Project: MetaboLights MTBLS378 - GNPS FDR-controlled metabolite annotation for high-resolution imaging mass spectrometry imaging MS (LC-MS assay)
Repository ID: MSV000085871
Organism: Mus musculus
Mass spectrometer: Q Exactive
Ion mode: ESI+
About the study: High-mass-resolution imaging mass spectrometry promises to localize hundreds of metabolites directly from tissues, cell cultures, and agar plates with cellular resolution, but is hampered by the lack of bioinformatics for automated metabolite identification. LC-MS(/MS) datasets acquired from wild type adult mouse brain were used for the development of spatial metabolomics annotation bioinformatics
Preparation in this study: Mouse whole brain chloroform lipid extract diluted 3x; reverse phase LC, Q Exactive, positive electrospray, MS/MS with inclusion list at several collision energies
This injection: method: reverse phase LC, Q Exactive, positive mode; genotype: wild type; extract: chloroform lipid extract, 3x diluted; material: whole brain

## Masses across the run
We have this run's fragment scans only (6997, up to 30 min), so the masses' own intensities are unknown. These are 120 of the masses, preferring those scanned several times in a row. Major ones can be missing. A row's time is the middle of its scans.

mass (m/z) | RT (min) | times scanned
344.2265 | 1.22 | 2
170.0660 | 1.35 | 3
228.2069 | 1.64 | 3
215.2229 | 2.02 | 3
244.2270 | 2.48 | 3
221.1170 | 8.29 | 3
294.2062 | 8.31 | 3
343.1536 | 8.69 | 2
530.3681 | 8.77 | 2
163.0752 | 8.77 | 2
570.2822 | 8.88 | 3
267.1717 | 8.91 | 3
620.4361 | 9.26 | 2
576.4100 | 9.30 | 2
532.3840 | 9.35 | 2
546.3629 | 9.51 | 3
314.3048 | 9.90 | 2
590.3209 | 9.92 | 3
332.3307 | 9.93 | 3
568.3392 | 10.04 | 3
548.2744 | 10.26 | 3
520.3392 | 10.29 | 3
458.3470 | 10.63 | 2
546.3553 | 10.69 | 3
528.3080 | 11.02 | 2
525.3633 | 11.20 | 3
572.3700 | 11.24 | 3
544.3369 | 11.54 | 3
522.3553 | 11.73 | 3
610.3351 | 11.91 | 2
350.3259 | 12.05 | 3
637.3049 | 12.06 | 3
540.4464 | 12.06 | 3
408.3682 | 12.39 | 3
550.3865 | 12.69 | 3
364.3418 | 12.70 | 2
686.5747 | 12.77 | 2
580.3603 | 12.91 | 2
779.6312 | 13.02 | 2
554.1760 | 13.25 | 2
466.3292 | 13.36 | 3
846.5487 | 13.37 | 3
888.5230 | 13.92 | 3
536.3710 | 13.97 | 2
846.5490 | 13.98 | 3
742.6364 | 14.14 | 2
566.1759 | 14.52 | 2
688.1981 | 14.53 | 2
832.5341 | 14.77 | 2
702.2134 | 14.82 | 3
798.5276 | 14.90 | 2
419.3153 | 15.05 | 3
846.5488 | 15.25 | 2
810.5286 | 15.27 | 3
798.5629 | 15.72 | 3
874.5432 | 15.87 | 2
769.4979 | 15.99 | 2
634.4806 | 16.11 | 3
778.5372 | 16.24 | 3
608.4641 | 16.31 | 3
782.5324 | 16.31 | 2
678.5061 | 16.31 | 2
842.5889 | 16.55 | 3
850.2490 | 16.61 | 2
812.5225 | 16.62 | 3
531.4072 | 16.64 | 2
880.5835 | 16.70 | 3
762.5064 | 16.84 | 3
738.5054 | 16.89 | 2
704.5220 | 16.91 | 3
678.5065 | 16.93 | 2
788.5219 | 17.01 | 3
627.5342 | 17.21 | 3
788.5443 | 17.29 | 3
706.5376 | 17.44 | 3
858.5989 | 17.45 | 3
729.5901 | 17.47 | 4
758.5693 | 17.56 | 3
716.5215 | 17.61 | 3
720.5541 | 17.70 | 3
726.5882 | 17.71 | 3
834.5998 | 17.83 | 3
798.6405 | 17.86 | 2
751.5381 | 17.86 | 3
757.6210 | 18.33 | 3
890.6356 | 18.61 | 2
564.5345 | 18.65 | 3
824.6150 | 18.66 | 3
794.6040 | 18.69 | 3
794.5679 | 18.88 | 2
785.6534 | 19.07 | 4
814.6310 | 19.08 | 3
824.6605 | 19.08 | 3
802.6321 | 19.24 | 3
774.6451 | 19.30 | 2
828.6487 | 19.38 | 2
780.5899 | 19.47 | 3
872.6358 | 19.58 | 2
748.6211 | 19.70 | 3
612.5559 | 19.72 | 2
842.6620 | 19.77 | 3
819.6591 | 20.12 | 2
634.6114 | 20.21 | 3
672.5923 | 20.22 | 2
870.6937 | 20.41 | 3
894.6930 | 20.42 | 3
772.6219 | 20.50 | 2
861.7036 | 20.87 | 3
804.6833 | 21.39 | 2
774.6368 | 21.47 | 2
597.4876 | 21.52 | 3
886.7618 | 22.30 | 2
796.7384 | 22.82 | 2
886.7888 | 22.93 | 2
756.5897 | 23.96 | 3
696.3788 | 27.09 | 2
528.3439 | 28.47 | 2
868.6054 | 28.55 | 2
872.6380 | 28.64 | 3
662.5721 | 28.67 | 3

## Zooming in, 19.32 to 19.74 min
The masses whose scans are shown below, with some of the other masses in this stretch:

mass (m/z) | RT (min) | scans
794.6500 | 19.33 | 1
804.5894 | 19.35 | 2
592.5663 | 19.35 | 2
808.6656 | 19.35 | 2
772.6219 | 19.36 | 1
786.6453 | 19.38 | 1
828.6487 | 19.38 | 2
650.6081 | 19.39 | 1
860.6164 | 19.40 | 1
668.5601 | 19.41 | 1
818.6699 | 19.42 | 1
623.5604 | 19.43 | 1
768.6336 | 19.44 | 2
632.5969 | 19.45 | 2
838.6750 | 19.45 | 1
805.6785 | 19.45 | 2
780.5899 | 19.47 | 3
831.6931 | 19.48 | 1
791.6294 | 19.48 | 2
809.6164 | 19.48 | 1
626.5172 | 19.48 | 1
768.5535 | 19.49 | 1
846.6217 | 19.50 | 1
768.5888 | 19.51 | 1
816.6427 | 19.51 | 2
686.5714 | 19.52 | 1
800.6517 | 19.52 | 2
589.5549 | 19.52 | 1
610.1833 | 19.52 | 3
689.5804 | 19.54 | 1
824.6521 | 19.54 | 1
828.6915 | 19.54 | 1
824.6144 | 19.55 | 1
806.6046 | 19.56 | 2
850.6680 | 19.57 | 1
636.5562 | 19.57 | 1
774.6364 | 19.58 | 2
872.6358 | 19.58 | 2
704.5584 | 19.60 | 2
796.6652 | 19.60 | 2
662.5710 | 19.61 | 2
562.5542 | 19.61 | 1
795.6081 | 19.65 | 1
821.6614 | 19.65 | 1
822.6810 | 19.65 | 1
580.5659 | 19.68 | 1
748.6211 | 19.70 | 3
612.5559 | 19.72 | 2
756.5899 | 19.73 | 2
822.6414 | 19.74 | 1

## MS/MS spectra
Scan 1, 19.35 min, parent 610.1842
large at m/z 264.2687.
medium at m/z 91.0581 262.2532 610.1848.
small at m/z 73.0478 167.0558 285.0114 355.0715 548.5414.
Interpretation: Likely siloxane background ion. A better scan would help confirm this. Confidence 0.93.

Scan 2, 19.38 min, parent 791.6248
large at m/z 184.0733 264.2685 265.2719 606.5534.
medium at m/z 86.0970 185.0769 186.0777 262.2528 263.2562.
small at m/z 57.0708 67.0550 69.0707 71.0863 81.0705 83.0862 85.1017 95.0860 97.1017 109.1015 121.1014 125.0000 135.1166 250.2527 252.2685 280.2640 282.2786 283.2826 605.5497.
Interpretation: By mass alone: 121.1014 C9H13+, 109.1015 C8H13+, 97.1017 C7H13+, 95.0860 C7H11+, 86.0970 C5H12N+, 85.1017 C6H13+, 83.0862 C6H11+, 81.0705 C6H9+, 71.0863 C5H11+, 69.0707 C5H9+, 67.0550 C5H7+, 57.0708 C4H9+.

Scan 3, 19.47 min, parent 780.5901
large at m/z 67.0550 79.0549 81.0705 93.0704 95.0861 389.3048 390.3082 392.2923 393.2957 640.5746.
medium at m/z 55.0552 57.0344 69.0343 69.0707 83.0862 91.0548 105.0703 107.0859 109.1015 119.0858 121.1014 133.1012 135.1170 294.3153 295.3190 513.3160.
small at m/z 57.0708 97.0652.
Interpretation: The ion is C45H83NO7P+. Confidence 1.00. Likely class: Glycerophospholipids.
Fragment ions: 392.2923: C24H40O4+•; 135.1170: C10H15+; 133.1012: C10H13+; 121.1014: C9H13+; 119.0858: C9H11+; 109.1015: C8H13+; 107.0859: C8H11+; 105.0703: C8H9+; 97.0652: C6H9O+; 95.0861: C7H11+; 93.0704: C7H9+; 91.0548: C7H7+; 83.0862: C6H11+; 81.0705: C6H9+; 79.0549: C6H7+; 69.0707: C5H9+; 69.0343: C4H5O+; 67.0550: C5H7+; 57.0708: C4H9+; 57.0344: C3H5O+; 55.0552: C4H7+

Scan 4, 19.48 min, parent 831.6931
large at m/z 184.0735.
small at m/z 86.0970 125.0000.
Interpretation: Ion C47H96N2O7P+, likely [M+H]+ of C47H95N2O7P; structure open. A better scan would help confirm this. Confidence 0.78.
Fragment ions: 125.0000: C2H6O4P+; 86.0970: C5H12N+

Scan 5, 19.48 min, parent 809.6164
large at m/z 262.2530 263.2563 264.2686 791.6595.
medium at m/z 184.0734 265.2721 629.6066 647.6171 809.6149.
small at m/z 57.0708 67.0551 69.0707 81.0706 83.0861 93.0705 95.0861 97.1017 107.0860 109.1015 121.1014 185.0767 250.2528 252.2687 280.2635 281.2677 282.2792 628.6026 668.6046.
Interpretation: By mass alone: 121.1014 C9H13+, 109.1015 C8H13+, 107.0860 C8H11+, 97.1017 C7H13+, 95.0861 C7H11+, 93.0705 C7H9+, 83.0861 C6H11+, 81.0706 C6H9+, 69.0707 C5H9+, 67.0551 C5H7+.

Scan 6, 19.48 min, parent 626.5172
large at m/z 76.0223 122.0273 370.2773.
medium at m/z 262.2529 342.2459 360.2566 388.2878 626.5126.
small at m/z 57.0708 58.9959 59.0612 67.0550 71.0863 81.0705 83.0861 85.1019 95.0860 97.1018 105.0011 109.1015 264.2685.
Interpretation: Ion C37H72NO4S+, likely [M+H]+ of C37H71NO4S; structure open. Confidence 0.78. Likely class: Carboxylic acids and derivatives. A better scan would help confirm this.
Fragment ions: 262.2529: C18H32N+; 122.0273: C3H8NO2S+; 109.1015: C8H13+; 97.1018: C7H13+; 95.0860: C7H11+; 85.1019: C6H13+; 83.0861: C6H11+; 81.0705: C6H9+; 76.0223: C2H6NS+; 71.0863: C5H11+; 58.9959: C2H3S+; 57.0708: C4H9+

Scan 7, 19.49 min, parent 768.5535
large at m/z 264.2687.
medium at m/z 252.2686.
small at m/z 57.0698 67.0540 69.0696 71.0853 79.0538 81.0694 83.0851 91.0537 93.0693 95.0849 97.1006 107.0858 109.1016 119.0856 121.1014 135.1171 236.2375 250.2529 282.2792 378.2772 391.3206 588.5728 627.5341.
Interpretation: Tentatively the lipid PE 38:4 (C43H78NO8P, [M+H]+). Confidence 0.65.
Fragment ions: 588.5728: C39H74NO2+; 391.3206: C25H43O3+; 378.2772: C19H41NO4P+; 282.2792: C18H36NO+; 264.2687: C18H34N+; 252.2686: C17H34N+; 250.2529: C17H32N+; 236.2375: C16H30N+; 121.1014: C9H13+; 109.1016: C8H13+; 107.0858: C8H11+; 97.1006: C7H13+; 95.0849: C7H11+; 93.0693: C7H9+; 83.0851: C6H11+; 81.0694: C6H9+; 79.0538: C6H7+; 71.0853: C5H11+; 69.0696: C5H9+; 67.0540: C5H7+; 57.0698: C4H9+

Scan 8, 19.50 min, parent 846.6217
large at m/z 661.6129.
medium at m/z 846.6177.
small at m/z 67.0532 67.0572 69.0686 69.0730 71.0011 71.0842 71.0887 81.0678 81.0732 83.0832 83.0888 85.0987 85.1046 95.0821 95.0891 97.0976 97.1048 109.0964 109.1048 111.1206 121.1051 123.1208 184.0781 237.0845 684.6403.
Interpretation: Probably HexCer 42:3;O2, C48H89NO8, as [M+K]+. This ion alone may not settle the call. Confidence 0.82.
Fragment ions: 846.6177: C48H89KNO8+ precursor; 661.6129: C43H81O4+

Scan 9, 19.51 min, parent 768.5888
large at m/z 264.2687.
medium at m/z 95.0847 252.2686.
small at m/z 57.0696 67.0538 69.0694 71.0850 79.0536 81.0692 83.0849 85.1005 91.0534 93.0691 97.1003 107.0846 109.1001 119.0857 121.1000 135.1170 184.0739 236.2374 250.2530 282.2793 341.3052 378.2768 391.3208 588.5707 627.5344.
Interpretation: Ion formula probably C44H83NO7P+. Confidence 0.62.
Fragment ions: 391.3208: C25H43O3+; 378.2768: C19H41NO4P+; 282.2793: C18H36NO+; 264.2687: C18H34N+; 252.2686: C17H34N+; 250.2530: C17H32N+; 236.2374: C16H30N+; 81.0692: C6H9+; 79.0536: C6H7+; 71.0850: C5H11+; 69.0694: C5H9+; 67.0538: C5H7+; 57.0696: C4H9+

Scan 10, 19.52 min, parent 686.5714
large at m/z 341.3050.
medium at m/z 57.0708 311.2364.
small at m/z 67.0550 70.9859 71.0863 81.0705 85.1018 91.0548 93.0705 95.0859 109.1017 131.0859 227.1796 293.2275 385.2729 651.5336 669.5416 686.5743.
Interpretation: Level 3: DG 18:0_22:6 | C43H72O5 | [M+NH4]+. Double-bond positions are not determined.
Fragment ions: 686.5743: C43H76NO5+ precursor; 341.3050: C21H41O3+; 293.2275: C22H29+; 227.1796: C17H23+; 131.0859: C10H11+; 109.1017: C8H13+; 95.0859: C7H11+; 93.0705: C7H9+; 91.0548: C7H7+; 85.1018: C6H13+; 81.0705: C6H9+; 71.0863: C5H11+; 67.0550: C5H7+; 57.0708: C4H9+

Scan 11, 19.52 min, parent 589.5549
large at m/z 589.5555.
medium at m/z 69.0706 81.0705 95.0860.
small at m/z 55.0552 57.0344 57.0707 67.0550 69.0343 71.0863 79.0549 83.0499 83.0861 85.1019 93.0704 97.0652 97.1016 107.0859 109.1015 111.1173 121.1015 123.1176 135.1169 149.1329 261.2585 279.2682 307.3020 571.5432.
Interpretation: Ion formula probably C39H73O3+. Confidence 0.89.
Fragment ions: 589.5555: C39H73O3+ precursor; 307.3020: C21H39O+; 279.2682: C19H35O+; 261.2585: C19H33+; 149.1329: C11H17+; 135.1169: C10H15+; 123.1176: C9H15+; 121.1015: C9H13+; 111.1173: C8H15+; 109.1015: C8H13+; 107.0859: C8H11+; 97.1016: C7H13+; 97.0652: C6H9O+; 95.0860: C7H11+; 93.0704: C7H9+; 85.1019: C6H13+; 83.0861: C6H11+; 83.0499: C5H7O+; 81.0705: C6H9+; 79.0549: C6H7+; 71.0863: C5H11+; 69.0706: C5H9+; 69.0343: C4H5O+; 67.0550: C5H7+; 57.0707: C4H9+; 57.0344: C3H5O+; 55.0552: C4H7+

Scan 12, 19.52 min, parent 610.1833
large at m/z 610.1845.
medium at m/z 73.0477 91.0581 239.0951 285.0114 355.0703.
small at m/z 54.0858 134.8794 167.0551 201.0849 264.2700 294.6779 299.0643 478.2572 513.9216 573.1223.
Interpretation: Likely siloxane background ion. Confidence 0.95.

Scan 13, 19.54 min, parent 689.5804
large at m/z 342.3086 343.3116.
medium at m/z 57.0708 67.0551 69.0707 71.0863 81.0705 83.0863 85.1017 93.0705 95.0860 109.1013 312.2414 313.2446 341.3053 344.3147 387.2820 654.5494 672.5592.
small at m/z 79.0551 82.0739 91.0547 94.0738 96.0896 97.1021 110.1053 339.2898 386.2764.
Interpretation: By mass alone: 109.1013 C8H13+, 97.1021 C7H13+, 95.0860 C7H11+, 93.0705 C7H9+, 91.0547 C7H7+, 85.1017 C6H13+, 83.0863 C6H11+, 81.0705 C6H9+, 79.0551 C6H7+, 71.0863 C5H11+, 69.0707 C5H9+, 67.0551 C5H7+, 57.0708 C4H9+.

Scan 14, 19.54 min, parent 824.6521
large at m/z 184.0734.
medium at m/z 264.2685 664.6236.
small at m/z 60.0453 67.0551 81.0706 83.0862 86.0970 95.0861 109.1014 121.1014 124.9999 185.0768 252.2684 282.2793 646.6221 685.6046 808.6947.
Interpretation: ether phosphatidylcholine; PC O-40:4; C48H90NO7P; [M+H]+.
Fragment ions: 282.2793: C18H36NO+; 264.2685: C18H34N+; 124.9999: C2H6O4P+; 109.1014: C8H13+; 95.0861: C7H11+; 86.0970: C5H12N+; 81.0706: C6H9+; 67.0551: C5H7+

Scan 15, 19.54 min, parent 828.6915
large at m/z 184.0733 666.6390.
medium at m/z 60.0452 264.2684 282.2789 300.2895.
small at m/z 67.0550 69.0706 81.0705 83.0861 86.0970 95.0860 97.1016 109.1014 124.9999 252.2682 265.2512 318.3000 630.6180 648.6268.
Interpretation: By mass alone: 97.1016 C7H13+, 95.0860 C7H11+, 86.0970 C5H12N+, 83.0861 C6H11+, 81.0705 C6H9+, 60.0452 C2H6NO+.

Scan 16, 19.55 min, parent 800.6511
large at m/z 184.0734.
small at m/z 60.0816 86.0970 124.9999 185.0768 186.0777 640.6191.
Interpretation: Level 3: PC O-38:2 | C46H90NO7P | [M+H]+.
Fragment ions: 124.9999: C2H6O4P+; 86.0970: C5H12N+

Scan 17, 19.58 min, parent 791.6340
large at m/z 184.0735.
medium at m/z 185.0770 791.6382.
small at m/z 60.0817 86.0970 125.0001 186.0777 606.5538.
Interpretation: The ion is C44H89NO8P+. Confidence 0.91. Likely class: Glycerophospholipids. The selected precursor is its M+1 isotope peak.

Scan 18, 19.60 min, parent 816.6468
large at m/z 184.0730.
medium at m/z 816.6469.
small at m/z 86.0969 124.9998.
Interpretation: Level 3: PC 38:1 | C46H90NO8P | [M+H]+. Only the total of carbons and double bonds is known.
Fragment ions: 816.6469: C46H91NO8P+ precursor; 124.9998: C2H6O4P+; 86.0969: C5H12N+

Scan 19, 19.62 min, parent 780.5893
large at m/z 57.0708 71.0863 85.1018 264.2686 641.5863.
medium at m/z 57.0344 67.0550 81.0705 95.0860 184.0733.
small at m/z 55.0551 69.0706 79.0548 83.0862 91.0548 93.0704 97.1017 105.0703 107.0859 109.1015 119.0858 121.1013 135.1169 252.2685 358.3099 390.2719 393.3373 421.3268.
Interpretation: Ion formula probably C45H83NO7P+. Confidence 0.58. Likely class: Glycerophospholipids.
Fragment ions: 393.3373: C25H45O3+; 264.2686: C18H34N+; 135.1169: C10H15+; 121.1013: C9H13+; 119.0858: C9H11+; 109.1015: C8H13+; 107.0859: C8H11+; 105.0703: C8H9+; 97.1017: C7H13+; 95.0860: C7H11+; 93.0704: C7H9+; 91.0548: C7H7+; 85.1018: C6H13+; 83.0862: C6H11+; 81.0705: C6H9+; 79.0548: C6H7+; 71.0863: C5H11+; 69.0706: C5H9+; 67.0550: C5H7+; 57.0708: C4H9+; 57.0344: C3H5O+; 55.0551: C4H7+

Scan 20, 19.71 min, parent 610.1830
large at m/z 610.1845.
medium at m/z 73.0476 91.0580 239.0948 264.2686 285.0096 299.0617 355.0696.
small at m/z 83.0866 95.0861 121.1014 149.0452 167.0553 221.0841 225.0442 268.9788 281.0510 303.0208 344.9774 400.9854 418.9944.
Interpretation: Likely siloxane background ion. Confidence 0.95.

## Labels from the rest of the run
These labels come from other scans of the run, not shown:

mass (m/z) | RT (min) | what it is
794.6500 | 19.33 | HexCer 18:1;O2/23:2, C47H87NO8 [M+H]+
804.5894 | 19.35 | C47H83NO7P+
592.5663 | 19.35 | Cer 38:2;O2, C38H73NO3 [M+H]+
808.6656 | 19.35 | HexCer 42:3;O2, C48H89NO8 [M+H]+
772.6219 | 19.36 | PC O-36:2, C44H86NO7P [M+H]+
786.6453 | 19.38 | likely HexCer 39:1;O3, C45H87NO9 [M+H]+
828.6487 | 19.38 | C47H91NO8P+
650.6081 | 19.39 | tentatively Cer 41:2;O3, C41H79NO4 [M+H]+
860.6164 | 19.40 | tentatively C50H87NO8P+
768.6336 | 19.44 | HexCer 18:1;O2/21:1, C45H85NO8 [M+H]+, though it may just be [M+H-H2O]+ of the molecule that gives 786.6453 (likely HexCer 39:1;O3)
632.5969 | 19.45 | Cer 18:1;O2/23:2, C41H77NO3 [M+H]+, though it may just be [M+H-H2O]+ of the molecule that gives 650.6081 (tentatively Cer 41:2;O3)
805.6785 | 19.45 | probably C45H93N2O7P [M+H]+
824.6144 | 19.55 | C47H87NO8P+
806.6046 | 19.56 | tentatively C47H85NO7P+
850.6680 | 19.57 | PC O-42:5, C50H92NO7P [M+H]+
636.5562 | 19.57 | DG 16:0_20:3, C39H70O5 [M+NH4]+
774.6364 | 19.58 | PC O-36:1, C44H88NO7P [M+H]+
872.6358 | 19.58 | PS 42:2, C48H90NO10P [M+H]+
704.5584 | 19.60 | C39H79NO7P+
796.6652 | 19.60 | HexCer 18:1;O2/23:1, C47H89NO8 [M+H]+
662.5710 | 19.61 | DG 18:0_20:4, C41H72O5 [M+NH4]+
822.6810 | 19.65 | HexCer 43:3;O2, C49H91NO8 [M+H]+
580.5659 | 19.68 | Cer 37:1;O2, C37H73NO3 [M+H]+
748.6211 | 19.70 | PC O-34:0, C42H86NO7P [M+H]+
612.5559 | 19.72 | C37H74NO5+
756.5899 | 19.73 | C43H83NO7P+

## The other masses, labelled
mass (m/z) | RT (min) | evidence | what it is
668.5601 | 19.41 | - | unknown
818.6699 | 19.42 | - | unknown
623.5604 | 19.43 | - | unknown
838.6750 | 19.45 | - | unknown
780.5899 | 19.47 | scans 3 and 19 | C45H83NO7P+
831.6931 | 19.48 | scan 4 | probably C47H95N2O7P [M+H]+
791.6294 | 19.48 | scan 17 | perhaps an isotope peak of C44H89NO8P+
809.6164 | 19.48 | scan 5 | unknown
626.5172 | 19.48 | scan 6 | probably C37H71NO4S [M+H]+
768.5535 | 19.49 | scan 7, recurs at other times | tentatively PE 38:4, C43H78NO8P [M+H]+ (perhaps background, or a peak's tail)
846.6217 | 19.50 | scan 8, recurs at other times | likely HexCer 42:3;O2, C48H89NO8 [M+K]+ (perhaps background, or a peak's tail)
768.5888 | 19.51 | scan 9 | tentatively C44H83NO7P+
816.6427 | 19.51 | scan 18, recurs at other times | PC 38:1, C46H90NO8P [M+H]+ (perhaps background, or a peak's tail)
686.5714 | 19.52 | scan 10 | DG 18:0_22:6, C43H72O5 [M+NH4]+
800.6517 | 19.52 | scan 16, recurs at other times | PC O-38:2, C46H90NO7P [M+H]+ (perhaps background, or a peak's tail)
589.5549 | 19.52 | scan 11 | tentatively C39H73O3+
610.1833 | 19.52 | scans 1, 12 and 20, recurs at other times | probably a siloxane background ion (perhaps background, or a peak's tail)
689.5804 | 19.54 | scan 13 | unknown
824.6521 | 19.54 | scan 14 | PC O-40:4, C48H90NO7P [M+H]+
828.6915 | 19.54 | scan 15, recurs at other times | unknown (perhaps background, or a peak's tail)
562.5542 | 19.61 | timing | probably [M+H-H2O]+ of the molecule that gives 580.5659 (Cer 37:1;O2)
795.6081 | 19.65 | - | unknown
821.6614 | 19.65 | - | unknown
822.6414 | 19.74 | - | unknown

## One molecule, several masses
- At 19.68 min, 2 masses probably come from one molecule, Cer 37:1;O2 (C37H73NO3): 580.5659 [M+H]+ and 562.5542 [M+H-H2O]+.